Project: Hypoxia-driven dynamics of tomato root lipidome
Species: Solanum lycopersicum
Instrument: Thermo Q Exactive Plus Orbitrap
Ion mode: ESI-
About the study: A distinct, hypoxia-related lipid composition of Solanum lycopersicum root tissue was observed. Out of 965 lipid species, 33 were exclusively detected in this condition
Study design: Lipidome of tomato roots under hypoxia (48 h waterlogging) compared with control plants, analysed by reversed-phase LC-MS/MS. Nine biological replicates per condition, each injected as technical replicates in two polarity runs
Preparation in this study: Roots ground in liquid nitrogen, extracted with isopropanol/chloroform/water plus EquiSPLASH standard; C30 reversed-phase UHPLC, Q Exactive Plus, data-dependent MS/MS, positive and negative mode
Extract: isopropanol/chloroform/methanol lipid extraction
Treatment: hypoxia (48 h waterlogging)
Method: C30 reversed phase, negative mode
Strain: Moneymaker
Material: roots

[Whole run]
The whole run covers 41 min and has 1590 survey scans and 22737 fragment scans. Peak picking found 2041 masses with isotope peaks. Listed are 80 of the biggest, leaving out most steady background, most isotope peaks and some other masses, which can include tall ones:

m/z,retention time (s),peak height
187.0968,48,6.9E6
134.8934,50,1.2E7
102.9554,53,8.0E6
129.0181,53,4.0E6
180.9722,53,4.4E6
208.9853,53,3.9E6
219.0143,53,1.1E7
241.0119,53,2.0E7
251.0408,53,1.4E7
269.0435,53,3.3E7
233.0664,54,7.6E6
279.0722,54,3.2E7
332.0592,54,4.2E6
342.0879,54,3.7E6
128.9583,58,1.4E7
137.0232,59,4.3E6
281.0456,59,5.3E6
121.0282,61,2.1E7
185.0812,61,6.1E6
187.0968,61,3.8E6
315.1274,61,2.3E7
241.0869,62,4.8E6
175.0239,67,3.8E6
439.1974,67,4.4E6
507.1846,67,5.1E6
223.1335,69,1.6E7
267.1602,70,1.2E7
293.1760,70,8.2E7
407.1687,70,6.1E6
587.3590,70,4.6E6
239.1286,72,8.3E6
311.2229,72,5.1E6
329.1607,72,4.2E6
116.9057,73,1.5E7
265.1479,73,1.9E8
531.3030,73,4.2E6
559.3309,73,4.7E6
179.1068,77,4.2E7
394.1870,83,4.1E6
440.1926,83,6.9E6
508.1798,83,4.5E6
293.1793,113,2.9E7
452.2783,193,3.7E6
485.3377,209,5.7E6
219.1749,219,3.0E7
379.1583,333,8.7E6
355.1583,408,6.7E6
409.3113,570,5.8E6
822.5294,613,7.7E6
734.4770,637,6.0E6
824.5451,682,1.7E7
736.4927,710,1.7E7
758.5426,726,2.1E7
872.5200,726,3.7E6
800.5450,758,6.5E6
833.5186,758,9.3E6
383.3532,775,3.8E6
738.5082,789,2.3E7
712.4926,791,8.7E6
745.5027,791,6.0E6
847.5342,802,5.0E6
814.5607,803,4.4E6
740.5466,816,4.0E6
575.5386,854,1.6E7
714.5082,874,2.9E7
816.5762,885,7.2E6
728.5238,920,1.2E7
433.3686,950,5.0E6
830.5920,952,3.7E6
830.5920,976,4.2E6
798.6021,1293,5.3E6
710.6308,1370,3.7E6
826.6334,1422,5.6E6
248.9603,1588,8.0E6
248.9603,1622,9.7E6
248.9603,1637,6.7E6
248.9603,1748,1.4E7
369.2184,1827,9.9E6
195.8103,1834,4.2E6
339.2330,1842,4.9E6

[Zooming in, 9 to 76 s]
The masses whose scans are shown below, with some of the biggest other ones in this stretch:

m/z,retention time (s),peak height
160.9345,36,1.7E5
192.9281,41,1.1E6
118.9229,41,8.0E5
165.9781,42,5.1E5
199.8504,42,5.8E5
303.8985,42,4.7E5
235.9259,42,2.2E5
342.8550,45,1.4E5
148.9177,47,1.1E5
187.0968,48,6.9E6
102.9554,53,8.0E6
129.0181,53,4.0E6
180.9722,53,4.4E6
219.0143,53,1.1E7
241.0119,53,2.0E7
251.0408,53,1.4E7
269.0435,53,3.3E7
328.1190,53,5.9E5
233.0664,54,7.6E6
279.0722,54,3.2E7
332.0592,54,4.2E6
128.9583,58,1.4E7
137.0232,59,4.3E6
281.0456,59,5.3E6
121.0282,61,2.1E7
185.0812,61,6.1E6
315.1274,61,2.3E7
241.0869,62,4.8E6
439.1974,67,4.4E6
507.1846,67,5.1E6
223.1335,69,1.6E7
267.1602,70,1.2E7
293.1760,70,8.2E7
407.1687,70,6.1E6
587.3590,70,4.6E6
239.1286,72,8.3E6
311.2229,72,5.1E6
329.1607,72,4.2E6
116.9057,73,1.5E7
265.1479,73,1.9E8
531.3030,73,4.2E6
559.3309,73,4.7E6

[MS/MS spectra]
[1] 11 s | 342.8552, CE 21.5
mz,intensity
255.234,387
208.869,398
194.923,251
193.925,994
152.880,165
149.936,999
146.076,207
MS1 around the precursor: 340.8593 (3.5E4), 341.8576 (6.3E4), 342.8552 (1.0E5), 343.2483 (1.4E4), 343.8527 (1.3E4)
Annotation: Likely inorganic or metal-containing ion. A better scan would help confirm this.

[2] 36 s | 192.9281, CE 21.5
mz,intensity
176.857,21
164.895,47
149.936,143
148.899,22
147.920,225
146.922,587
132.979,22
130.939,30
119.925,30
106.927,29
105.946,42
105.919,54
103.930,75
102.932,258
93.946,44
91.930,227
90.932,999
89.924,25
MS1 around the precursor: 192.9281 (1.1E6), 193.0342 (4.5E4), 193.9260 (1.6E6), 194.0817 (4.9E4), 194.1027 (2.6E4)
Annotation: Likely inorganic or metal-containing ion.

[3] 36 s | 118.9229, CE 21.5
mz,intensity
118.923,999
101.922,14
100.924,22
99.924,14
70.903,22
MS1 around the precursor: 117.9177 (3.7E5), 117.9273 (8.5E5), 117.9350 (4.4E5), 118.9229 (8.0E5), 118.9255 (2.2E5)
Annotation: Likely inorganic or metal-containing ion.

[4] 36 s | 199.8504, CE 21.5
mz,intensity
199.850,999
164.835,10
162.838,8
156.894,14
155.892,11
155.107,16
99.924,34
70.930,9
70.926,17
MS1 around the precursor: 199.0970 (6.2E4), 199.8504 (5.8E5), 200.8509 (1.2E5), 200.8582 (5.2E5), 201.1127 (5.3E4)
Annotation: Likely inorganic or metal-containing ion.

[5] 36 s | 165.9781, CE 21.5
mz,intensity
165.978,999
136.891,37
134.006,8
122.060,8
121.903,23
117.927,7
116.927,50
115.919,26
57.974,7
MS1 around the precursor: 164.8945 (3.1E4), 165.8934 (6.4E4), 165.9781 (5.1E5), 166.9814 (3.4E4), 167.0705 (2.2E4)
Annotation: Likely inorganic or metal-containing ion.

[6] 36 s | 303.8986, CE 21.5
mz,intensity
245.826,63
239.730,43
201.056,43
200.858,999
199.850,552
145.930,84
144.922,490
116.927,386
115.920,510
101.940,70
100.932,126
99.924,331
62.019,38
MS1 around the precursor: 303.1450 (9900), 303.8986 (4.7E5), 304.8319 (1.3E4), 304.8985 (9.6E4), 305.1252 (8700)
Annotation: Likely inorganic or metal-containing ion.

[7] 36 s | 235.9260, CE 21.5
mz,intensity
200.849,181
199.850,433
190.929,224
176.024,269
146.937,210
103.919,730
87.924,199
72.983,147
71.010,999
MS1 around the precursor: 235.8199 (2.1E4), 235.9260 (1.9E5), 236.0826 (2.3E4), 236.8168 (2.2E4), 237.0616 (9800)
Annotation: Likely inorganic or metal-containing ion. A better scan would help confirm this.

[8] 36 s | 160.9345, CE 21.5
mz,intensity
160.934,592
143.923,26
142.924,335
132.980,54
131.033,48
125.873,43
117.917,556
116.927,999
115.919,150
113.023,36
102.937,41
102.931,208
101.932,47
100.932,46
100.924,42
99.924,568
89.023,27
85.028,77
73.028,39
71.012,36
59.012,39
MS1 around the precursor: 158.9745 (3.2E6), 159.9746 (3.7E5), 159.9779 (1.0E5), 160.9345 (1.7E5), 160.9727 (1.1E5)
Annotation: Likely inorganic or metal-containing ion. The spectrum may be mixed.

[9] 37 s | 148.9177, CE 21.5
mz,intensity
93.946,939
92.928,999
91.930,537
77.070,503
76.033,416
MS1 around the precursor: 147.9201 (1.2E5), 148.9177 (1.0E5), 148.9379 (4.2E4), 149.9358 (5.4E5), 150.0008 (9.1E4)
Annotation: Likely inorganic or metal-containing ion.

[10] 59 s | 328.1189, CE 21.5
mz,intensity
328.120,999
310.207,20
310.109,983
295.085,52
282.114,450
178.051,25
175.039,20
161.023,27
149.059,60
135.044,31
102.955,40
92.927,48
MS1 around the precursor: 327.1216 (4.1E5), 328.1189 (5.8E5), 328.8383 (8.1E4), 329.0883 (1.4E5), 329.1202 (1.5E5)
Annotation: The ion is C18H18NO5-.

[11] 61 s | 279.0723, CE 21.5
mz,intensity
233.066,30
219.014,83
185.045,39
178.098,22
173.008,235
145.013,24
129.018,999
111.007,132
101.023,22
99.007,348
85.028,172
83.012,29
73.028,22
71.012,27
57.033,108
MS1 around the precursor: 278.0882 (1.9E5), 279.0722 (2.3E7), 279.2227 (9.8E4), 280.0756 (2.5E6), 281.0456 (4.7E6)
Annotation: Peaks explained: 219.014 C7H7O8-, 173.008 C6H5O6-. The ion is C10H15O9-.

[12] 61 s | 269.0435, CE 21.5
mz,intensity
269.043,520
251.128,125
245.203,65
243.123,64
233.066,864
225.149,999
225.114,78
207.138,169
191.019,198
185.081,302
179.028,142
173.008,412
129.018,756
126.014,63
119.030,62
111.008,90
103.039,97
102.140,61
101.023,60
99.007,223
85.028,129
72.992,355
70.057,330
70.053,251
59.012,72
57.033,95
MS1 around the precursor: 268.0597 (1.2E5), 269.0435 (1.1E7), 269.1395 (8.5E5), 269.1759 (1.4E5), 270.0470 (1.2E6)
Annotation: Appears at about the same time as scan 11, and the two masses fit one molecule, C9H14O7, as [M+HCOO]- there and [M+Cl]- here. That would make the ion C9H14ClO7-.

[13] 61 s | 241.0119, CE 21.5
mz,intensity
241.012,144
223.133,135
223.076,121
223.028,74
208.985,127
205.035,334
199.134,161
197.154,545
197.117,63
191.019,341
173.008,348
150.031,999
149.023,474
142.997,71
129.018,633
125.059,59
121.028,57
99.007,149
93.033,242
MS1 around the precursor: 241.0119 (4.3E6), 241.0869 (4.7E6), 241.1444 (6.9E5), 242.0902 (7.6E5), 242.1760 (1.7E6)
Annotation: Mass differences fit HCl to 205.035. Tentative composition C7H10ClO7-. This ion alone may not settle the call. The spectrum may be mixed.

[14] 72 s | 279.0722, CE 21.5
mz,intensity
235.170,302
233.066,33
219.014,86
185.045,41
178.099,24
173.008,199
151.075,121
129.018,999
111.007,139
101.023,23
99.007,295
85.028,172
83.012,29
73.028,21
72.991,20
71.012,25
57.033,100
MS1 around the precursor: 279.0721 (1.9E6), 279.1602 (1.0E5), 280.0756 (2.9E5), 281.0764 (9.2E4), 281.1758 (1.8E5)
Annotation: The ion is C10H15O9-.

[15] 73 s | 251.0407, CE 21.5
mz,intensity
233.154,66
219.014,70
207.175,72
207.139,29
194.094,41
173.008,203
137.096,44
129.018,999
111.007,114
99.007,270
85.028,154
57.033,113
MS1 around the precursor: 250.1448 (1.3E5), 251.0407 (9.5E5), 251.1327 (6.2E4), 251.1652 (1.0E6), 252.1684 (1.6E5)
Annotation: Fragments: 219.014 C7H7O8-, 173.008 C6H5O6-. The ion is C8H11O9-. The spectrum may be mixed.

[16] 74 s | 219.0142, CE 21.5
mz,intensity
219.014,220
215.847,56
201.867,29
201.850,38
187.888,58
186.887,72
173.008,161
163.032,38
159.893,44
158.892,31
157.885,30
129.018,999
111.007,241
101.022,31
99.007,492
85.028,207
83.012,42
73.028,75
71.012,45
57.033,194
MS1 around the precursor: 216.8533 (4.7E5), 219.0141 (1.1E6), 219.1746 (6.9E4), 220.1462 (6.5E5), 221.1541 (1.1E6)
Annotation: Mass differences fit CH2O2 to 173.008. Tentative composition C7H7O8-.

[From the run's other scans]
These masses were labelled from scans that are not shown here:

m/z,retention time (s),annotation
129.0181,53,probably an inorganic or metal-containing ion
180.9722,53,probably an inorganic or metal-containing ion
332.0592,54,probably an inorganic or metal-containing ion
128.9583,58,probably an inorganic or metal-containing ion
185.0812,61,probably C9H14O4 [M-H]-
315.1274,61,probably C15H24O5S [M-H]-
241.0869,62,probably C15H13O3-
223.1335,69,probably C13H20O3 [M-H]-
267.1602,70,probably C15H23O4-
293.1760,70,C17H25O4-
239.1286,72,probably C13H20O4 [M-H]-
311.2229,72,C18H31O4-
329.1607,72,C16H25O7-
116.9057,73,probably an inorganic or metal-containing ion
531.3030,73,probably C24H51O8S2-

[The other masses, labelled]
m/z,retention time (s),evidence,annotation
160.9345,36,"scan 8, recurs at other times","probably an inorganic or metal-containing ion (perhaps background, or a peak's tail)"
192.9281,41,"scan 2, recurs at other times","probably an inorganic or metal-containing ion (perhaps background, or a peak's tail)"
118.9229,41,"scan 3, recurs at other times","probably an inorganic or metal-containing ion (perhaps background, or a peak's tail)"
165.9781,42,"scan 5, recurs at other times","probably an inorganic or metal-containing ion (perhaps background, or a peak's tail)"
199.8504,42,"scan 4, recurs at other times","probably an inorganic or metal-containing ion (perhaps background, or a peak's tail)"
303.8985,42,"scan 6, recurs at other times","probably an inorganic or metal-containing ion (perhaps background, or a peak's tail)"
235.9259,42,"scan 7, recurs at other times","probably an inorganic or metal-containing ion (perhaps background, or a peak's tail)"
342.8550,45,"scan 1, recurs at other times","probably an inorganic or metal-containing ion (perhaps background, or a peak's tail)"
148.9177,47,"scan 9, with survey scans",probably an isotope peak of 146.9223
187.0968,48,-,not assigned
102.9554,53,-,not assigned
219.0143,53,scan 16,tentatively C7H7O8-
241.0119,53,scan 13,tentatively C7H10ClO7- (the spectrum may be mixed)
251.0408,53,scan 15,probably C8H11O9- (the spectrum may be mixed)
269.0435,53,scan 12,"tentatively C9H14ClO7-, which with 233.0664 and 279.0722 fits [M+Cl]- of C9H14O7"
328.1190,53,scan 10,C18H18NO5-
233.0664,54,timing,probably [M-H]- of the molecule that gives 269.0435 (tentatively C9H14O7)
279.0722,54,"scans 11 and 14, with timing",probably [M+HCOO]- of the molecule that gives 269.0435 (tentatively C9H14O7)
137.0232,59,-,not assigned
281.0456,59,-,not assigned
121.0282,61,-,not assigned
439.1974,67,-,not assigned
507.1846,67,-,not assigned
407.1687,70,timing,probably [M+CF3COO]- of the molecule that gives 293.1760 (C17H26O4)
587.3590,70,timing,probably [2M-H]- of the molecule that gives 293.1760 (C17H26O4)
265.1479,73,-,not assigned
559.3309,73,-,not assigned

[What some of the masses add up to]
- At 53 s, 3 masses probably come from one molecule, C9H14O7: 269.0435 [M+Cl]-, 233.0664 [M-H]- and 279.0722 [M+HCOO]-.
- At 70 s, 3 masses probably come from one molecule, C17H26O4: 293.1760 [M-H]-, 407.1687 [M+CF3COO]- and 587.3590 [2M-H]-.